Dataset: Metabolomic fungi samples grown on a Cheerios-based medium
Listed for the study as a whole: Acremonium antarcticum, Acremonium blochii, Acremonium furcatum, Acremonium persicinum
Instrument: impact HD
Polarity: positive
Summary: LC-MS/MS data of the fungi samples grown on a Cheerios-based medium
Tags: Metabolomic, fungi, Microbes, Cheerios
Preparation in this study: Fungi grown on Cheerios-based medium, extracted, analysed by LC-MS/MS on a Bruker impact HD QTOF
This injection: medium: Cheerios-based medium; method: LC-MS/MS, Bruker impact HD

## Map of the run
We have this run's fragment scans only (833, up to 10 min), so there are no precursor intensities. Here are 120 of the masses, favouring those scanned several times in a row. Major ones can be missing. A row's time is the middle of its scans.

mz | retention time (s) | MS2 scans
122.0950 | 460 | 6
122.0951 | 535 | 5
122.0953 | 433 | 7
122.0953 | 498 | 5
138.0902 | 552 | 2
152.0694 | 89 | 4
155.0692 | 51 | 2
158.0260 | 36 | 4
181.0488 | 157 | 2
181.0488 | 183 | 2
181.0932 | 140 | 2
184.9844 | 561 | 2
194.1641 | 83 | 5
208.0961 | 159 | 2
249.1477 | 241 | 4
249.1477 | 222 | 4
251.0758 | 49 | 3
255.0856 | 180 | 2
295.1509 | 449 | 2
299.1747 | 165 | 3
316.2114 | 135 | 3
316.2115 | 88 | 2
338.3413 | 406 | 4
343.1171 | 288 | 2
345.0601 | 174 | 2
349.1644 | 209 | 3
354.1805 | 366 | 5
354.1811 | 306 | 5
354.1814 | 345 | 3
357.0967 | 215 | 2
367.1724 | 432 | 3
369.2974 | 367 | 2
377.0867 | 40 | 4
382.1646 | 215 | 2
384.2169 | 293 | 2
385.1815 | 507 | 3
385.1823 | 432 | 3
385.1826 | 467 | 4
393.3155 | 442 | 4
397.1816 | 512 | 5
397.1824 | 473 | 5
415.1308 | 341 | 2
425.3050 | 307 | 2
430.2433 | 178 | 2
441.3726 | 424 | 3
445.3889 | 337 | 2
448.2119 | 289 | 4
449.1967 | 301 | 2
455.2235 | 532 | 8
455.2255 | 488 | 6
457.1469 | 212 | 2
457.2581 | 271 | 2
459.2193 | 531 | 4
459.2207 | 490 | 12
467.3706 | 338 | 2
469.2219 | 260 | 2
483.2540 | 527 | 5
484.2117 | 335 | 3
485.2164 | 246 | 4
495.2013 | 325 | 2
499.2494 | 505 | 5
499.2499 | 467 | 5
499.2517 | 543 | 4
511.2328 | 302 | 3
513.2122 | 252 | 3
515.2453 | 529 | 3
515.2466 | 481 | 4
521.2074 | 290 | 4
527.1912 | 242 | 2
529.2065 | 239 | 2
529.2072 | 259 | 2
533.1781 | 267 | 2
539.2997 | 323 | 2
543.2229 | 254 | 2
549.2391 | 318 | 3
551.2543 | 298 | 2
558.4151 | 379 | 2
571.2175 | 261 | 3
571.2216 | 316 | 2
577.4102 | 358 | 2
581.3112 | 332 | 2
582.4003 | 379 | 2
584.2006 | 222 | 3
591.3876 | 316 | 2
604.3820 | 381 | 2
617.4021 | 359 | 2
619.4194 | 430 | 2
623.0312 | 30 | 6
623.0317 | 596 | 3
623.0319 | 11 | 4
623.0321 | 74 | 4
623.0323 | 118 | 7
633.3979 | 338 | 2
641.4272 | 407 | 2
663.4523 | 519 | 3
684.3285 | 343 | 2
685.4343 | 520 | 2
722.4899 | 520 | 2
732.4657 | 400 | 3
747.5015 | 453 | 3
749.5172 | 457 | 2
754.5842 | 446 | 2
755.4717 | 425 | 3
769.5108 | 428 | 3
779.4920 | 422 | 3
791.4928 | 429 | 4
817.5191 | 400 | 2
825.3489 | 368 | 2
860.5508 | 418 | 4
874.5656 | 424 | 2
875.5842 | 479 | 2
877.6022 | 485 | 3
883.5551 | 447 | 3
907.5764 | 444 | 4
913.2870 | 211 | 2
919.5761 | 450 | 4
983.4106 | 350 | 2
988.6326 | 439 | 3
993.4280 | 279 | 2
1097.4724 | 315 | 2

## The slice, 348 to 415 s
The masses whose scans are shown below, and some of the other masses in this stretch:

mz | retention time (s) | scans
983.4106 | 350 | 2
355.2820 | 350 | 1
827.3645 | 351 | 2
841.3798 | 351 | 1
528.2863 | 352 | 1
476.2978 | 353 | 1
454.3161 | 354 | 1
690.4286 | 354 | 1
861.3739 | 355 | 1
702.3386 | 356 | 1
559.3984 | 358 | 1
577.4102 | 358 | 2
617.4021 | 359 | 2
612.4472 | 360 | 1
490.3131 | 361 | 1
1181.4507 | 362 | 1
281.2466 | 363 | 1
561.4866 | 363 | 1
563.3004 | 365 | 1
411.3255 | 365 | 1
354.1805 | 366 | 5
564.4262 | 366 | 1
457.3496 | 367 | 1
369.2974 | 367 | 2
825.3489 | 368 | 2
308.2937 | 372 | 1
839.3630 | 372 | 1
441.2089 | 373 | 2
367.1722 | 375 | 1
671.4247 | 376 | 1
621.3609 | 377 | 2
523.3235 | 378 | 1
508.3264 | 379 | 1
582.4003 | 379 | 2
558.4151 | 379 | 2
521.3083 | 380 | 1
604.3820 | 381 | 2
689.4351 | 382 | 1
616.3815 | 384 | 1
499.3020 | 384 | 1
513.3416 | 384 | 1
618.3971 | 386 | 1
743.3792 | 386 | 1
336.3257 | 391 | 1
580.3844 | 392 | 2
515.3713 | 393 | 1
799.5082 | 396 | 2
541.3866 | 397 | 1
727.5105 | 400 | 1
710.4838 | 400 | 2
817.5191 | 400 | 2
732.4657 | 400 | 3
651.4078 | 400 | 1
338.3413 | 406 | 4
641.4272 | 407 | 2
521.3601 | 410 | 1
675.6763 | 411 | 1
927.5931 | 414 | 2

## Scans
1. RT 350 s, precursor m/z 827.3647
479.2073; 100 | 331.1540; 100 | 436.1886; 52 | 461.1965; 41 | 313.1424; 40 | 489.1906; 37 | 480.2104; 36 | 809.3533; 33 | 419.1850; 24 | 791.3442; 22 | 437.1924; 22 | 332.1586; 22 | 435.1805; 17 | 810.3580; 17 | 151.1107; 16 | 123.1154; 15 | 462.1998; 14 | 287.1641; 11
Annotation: Best ion formula, uncertain: C38H60NaO18+. Estimated probability 0.55.
Peaks: m/z 810.3580 C38H59NaO17+•; m/z 809.3533 C38H58NaO17+; m/z 419.1850 C17H32NaO10+; m/z 313.1424 C19H21O4+; m/z 151.1107 C10H15O+; m/z 123.1154 C9H15+

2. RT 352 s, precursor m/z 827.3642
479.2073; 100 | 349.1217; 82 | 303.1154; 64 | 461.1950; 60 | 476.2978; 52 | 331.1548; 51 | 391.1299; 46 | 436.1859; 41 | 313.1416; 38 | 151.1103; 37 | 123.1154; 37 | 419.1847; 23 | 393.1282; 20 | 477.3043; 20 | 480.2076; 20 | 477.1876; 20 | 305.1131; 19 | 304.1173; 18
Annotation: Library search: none. No confident formula. Fragments with one fitting formula: 123.1154 C9H15+.

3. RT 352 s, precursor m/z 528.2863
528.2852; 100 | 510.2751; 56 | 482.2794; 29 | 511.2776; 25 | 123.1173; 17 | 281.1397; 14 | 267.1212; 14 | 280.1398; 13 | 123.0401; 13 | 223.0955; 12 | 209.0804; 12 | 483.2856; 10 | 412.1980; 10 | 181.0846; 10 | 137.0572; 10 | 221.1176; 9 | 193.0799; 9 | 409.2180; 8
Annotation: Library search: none. No confident formula. Neutral losses: H2O to 510.2751, CH2O2 to 482.2794.

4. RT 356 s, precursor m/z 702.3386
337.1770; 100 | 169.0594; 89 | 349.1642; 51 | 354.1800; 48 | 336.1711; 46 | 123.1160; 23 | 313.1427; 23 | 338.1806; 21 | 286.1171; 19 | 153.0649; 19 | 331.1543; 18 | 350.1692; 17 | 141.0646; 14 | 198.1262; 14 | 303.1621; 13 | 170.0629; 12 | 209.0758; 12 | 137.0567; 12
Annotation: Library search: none. Ranked ion formulas (unconfirmed): C40H52N3O4S2+ 0.18. Fragments with one fitting formula: 141.0646 C6H9N2O2+, 123.1160 C9H15+.

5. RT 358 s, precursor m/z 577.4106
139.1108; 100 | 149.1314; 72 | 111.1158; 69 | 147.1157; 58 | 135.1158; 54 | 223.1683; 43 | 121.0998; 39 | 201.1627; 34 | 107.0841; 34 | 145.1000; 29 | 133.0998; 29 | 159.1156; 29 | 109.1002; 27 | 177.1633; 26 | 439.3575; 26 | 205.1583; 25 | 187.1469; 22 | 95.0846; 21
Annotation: Best ion formula, uncertain: C34H57O7+. Estimated probability 0.53.
Peaks: m/z 223.1683 C14H23O2+; m/z 205.1583 C14H21O+; m/z 201.1627 C15H21+; m/z 187.1469 C14H19+; m/z 177.1633 C13H21+; m/z 159.1156 C12H15+; m/z 149.1314 C11H17+; m/z 147.1157 C11H15+; m/z 145.1000 C11H13+; m/z 139.1108 C9H15O+; m/z 135.1158 C10H15+; m/z 133.0998 C10H13+; m/z 121.0998 C9H13+; m/z 111.1158 C8H15+; m/z 109.1002 C8H13+; m/z 107.0841 C8H11+; m/z 95.0846 C7H11+

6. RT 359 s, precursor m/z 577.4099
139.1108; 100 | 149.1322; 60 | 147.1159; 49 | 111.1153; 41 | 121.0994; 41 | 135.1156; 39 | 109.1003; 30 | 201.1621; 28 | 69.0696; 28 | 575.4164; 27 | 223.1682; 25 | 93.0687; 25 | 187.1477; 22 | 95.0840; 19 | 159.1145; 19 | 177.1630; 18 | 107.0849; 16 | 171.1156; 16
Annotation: Best ion formula, uncertain: C34H57O7+. Estimated probability 0.53.
Peaks: m/z 223.1682 C14H23O2+; m/z 201.1621 C15H21+; m/z 187.1477 C14H19+; m/z 177.1630 C13H21+; m/z 171.1156 C13H15+; m/z 159.1145 C12H15+; m/z 149.1322 C11H17+; m/z 147.1159 C11H15+; m/z 139.1108 C9H15O+; m/z 135.1156 C10H15+; m/z 121.0994 C9H13+; m/z 111.1153 C8H15+; m/z 109.1003 C8H13+; m/z 107.0849 C8H11+; m/z 95.0840 C7H11+; m/z 93.0687 C7H9+; m/z 69.0696 C5H9+

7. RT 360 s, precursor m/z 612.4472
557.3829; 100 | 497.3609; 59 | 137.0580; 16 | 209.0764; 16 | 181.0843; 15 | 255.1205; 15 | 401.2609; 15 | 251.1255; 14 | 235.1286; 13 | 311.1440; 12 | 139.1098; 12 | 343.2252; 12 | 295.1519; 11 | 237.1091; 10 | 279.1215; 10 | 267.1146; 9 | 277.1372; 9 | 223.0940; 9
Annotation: Composition C34H62NO8+; not identified further. This ion alone may not settle the call. Much of the strong signal is not assigned to this ion.

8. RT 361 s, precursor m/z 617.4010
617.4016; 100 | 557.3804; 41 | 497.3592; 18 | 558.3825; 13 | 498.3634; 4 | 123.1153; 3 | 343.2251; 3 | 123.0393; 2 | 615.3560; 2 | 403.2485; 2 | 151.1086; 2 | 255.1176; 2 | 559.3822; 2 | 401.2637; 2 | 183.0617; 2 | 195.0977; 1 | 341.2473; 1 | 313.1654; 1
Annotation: C34H58NaO8+; most likely C34H58O8 as [M+Na]+. No structure assigned. Estimated probability 0.93. Class: Prenol lipids.
Peaks: m/z 617.4016 C34H58NaO8+ (precursor); m/z 557.3804 C34H53O6+; m/z 343.2251 C22H31O3+; m/z 255.1176 C11H20NaO5+; m/z 183.0617 C7H12NaO4+; m/z 151.1086 C8H16NaO+; m/z 123.1153 C9H15+

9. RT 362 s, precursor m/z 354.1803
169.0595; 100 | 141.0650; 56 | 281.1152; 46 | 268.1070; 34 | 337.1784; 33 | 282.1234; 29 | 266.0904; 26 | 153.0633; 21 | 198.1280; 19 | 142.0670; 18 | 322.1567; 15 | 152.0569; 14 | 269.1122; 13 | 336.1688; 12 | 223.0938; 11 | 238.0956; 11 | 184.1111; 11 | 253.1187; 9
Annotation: Probably not a sample metabolite as such: calcium adduct ion, CaC16H30N2O4+. Estimated probability 0.52.

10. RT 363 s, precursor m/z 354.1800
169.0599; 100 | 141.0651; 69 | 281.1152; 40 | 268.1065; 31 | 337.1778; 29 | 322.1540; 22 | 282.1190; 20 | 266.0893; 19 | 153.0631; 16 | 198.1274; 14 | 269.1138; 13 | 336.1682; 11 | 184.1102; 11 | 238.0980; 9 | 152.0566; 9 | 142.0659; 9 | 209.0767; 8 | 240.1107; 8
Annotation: Probably not a sample metabolite as such: calcium adduct ion, CaC16H30N2O4+. Estimated probability 0.52.

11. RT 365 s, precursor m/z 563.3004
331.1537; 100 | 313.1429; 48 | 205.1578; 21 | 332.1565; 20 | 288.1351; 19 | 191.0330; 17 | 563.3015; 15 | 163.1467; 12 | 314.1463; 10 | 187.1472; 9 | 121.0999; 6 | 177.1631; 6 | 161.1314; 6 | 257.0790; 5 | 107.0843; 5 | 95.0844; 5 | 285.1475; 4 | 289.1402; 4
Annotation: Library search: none. No confident formula. Fragments with one fitting formula: 163.1467 C12H19+, 161.1314 C12H17+, 121.0999 C9H13+, 107.0843 C8H11+.

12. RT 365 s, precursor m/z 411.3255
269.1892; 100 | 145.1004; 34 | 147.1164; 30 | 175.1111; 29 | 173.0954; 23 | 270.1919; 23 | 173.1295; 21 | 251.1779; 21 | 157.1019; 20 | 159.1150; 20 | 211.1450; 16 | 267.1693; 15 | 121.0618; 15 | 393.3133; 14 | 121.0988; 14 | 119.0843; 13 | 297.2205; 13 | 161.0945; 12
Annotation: Best ion formula, uncertain: C28H43O2+. Estimated probability 0.80. Class: Steroids and steroid derivatives.
Peaks: m/z 393.3133 C28H41O+; m/z 297.2205 C21H29O+; m/z 269.1892 C19H25O+; m/z 251.1779 C19H23+; m/z 175.1111 C12H15O+; m/z 173.0954 C12H13O+; m/z 161.0945 C11H13O+; m/z 159.1150 C12H15+; m/z 147.1164 C11H15+; m/z 145.1004 C11H13+; m/z 119.0843 C9H11+
Possible structures for C28H42O2 [M+H]+ (probability): CC(C)C(C)C=CC(C)C1CCC2C3=C(CCC21C)C1(C)CCC(O)CC1=CC3=O 0.14; 12alpha-hydroxyergosta-7,22,24(28)-triene-3-one, C=C(C=CC(C)C1CCC2C3=CCC4CC(=O)CCC4(C)C3CC(O)C21C)C(C)C 0.04; none of these 0.82

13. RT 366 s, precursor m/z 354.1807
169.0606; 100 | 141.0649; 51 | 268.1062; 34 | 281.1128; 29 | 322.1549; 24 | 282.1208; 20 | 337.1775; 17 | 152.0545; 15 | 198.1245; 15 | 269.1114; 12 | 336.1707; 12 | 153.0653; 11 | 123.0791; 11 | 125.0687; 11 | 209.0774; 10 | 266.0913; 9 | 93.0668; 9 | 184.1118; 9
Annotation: Probably not a sample metabolite as such: calcium adduct ion, CaC16H30N2O4+. Estimated probability 0.52.

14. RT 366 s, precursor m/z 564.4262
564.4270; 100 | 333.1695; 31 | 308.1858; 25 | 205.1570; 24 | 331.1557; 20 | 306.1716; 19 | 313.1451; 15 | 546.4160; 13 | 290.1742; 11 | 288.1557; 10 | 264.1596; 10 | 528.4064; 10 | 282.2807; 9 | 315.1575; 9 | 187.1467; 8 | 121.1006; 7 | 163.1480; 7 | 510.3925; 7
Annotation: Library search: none. Ranked ion formulas (unconfirmed): C30H62NO6S+ 0.18. Neutral losses: 3 H2O to 510.3925. Fragments with one fitting formula: 121.1006 C9H13+.

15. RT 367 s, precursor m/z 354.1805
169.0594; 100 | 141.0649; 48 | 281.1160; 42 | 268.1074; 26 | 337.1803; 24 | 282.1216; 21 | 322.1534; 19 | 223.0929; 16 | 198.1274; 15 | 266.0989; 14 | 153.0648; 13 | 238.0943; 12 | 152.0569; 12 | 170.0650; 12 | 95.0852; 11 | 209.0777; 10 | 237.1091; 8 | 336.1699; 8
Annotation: Probably not a sample metabolite as such: calcium adduct ion, CaC16H30N2O4+. Estimated probability 0.52.

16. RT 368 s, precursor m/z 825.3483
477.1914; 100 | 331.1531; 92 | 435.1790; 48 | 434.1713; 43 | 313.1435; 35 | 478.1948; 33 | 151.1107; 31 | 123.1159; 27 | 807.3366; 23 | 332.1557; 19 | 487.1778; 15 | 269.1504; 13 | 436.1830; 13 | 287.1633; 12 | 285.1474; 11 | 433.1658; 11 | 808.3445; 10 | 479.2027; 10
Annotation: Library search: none. No confident formula. Neutral losses: H2O to 807.3366. Fragments with one fitting formula: 151.1107 C10H15O+, 123.1159 C9H15+.

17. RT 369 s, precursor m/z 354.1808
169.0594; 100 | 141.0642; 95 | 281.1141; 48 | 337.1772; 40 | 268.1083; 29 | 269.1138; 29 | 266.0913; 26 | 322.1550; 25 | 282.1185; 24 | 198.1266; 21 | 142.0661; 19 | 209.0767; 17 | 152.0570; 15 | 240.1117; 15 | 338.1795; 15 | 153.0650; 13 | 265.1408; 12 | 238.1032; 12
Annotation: Probably not a sample metabolite as such: calcium adduct ion, CaC16H30N2O4+. Estimated probability 0.52.

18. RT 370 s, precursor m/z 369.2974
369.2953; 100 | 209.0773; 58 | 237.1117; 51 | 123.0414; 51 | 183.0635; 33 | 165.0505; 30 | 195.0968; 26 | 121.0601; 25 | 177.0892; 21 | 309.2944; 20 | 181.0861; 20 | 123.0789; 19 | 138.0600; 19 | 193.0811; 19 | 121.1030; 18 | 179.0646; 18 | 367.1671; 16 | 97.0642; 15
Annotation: Best ion formula, uncertain: C22H41O4+. This scan alone may not settle the call.

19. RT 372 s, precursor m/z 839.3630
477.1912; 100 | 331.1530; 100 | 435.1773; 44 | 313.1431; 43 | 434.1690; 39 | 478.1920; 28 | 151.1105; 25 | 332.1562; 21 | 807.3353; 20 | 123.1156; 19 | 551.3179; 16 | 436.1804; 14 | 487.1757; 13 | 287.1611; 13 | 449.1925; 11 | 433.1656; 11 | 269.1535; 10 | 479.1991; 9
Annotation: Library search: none. No confident formula. Neutral losses: CH4O to 807.3353. Fragments with one fitting formula: 123.1156 C9H15+.

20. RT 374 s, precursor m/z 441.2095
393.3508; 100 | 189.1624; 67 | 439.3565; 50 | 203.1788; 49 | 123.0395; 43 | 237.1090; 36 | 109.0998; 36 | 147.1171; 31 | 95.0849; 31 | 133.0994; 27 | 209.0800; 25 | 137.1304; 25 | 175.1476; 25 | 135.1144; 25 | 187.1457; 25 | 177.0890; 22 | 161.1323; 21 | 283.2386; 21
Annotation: C20H34NaO9+; most likely C20H34O9 as [M+Na]+. No structure assigned. This scan alone may not settle the call. Estimated probability 0.79.
Peaks: m/z 209.0800 C11H13O4+; m/z 203.1788 C15H23+; m/z 189.1624 C14H21+; m/z 187.1457 C14H19+; m/z 177.0890 C11H13O2+; m/z 175.1476 C13H19+; m/z 137.1304 C10H17+; m/z 133.0994 C10H13+; m/z 109.0998 C8H13+; m/z 95.0849 C7H11+

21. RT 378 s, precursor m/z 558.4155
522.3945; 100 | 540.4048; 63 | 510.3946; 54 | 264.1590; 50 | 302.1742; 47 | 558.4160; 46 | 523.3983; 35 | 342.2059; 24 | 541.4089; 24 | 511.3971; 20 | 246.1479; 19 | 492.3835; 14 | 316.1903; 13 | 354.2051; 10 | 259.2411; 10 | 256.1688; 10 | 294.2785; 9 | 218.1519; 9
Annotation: Best ion formula, uncertain: C34H56NO5+.

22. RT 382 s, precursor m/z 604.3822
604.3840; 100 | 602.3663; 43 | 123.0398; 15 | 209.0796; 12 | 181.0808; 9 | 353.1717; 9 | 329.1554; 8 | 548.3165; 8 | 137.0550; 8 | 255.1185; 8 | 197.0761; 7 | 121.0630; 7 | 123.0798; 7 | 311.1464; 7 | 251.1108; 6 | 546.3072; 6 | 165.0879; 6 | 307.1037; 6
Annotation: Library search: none. No confident formula. Neutral losses: C4H8 to 548.3165. Fragments with one fitting formula: 123.0798 C8H11O+.

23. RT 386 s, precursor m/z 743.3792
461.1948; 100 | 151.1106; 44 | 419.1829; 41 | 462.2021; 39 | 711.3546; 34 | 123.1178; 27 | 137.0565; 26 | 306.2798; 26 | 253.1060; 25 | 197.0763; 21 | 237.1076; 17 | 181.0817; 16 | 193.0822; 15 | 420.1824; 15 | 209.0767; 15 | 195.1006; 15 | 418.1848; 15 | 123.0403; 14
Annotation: Ion C40H49F2N8O4+; neutral C40H48F2N8O4, RDBE 20; structure open.
Peaks: m/z 711.3546 C39H45F2N8O3+; m/z 151.1106 C10H15O+

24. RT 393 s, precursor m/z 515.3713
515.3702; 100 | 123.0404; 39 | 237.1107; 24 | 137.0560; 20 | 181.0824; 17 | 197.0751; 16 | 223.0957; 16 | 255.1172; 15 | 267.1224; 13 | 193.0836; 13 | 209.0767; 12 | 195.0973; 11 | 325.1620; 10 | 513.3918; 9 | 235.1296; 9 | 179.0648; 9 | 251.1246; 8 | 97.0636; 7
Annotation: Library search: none. No confident formula.

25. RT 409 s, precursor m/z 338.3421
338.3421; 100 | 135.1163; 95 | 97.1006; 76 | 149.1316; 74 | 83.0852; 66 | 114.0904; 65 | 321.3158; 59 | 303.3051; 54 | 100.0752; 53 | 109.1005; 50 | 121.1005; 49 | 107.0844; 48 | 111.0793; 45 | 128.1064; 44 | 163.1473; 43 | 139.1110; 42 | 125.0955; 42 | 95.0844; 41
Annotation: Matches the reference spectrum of FA 22:1 amide: C22H43NO, ion [M+H]+. Double-bond position and branching are not determined. Compound class: fatty acid amide.
Peaks: m/z 338.3421 C22H44NO+ (precursor); m/z 163.1473 C12H19+; m/z 149.1316 C11H17+; m/z 139.1110 C9H15O+; m/z 135.1163 C10H15+; m/z 128.1064 C7H14NO+; m/z 125.0955 C8H13O+; m/z 121.1005 C9H13+; m/z 114.0904 C6H12NO+; m/z 111.0793 C7H11O+; m/z 109.1005 C8H13+; m/z 107.0844 C8H11+; m/z 100.0752 C5H10NO+; m/z 97.1006 C7H13+; m/z 95.0844 C7H11+; m/z 83.0852 C6H11+

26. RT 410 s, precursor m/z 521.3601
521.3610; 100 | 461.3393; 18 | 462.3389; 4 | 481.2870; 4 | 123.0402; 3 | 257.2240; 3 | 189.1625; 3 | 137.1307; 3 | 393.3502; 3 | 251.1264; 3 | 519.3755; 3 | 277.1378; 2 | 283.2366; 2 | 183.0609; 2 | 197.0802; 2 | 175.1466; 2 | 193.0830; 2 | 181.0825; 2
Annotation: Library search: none. No confident formula. Fragments with one fitting formula: 137.1307 C10H17+.

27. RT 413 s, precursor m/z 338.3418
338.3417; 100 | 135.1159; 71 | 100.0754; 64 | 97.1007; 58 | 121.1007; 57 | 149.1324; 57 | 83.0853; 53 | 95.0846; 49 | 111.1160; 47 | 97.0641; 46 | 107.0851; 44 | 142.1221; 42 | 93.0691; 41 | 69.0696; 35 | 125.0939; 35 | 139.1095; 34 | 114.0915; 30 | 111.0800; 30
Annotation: [M+H]+ of FA 22:1 amide, C22H43NO; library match, given at the level the spectrum supports. Double-bond position and branching are not determined. Belongs to fatty acid amide.
Peaks: m/z 338.3417 C22H44NO+ (precursor); m/z 142.1221 C8H16NO+; m/z 135.1159 C10H15+; m/z 121.1007 C9H13+; m/z 111.1160 C8H15+; m/z 111.0800 C7H11O+; m/z 107.0851 C8H11+; m/z 100.0754 C5H10NO+; m/z 97.1007 C7H13+; m/z 97.0641 C6H9O+; m/z 95.0846 C7H11+; m/z 93.0691 C7H9+; m/z 83.0853 C6H11+; m/z 69.0696 C5H9+

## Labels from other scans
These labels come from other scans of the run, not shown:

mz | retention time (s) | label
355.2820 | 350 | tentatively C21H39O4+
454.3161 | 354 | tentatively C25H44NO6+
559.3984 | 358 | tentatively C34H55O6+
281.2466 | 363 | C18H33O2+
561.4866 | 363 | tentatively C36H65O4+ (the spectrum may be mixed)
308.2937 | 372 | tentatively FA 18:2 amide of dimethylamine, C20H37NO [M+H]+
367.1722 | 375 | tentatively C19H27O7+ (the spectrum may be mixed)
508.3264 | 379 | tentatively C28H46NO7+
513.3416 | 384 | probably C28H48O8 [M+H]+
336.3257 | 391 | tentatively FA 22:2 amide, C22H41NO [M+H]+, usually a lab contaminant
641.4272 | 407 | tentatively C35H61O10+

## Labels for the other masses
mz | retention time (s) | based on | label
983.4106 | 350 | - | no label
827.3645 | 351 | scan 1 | tentatively C38H60NaO18+
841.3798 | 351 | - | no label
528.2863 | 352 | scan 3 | no label
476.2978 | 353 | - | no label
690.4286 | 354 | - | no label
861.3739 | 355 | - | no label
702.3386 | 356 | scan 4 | no label
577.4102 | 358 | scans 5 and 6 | tentatively C34H57O7+
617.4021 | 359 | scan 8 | probably C34H58O8 [M+Na]+
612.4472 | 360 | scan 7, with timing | probably [M+NH4]+ of the molecule that gives 617.4021 (C34H58O8)
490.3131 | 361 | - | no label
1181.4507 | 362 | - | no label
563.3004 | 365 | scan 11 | no label
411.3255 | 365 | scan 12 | tentatively C28H43O2+
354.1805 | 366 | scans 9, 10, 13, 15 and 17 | probably a calcium adduct ion
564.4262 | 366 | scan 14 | no label
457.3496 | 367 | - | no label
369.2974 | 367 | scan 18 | tentatively C22H41O4+
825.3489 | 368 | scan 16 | no label
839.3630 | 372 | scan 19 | no label
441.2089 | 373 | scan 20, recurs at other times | probably C20H34O9 [M+Na]+ (perhaps background, or a peak's tail)
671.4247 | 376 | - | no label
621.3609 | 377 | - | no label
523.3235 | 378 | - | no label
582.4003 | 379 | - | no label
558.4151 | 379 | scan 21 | tentatively C34H56NO5+
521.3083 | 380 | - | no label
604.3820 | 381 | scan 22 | no label
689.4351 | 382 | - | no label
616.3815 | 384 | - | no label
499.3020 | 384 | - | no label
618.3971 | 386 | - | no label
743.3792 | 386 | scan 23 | C40H49F2N8O4+
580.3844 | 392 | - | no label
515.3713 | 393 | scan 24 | no label
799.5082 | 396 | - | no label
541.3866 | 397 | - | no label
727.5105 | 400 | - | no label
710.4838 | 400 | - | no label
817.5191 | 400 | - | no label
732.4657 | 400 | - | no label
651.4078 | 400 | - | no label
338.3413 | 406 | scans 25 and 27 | putatively FA 22:1 amide, C22H43NO [M+H]+, usually a lab contaminant
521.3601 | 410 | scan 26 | no label
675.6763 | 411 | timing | probably [2M+H]+ of the molecule that gives 338.3413 (putatively FA 22:1 amide), usually a lab contaminant
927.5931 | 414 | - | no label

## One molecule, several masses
- At 359 s, 2 masses probably come from one molecule, C34H58O8: 617.4021 [M+Na]+ and 612.4472 [M+NH4]+.
- At 406 s, 2 masses probably come from one molecule, putatively FA 22:1 amide (C22H43NO), usually a lab contaminant: 338.3413 [M+H]+ and 675.6763 [2M+H]+.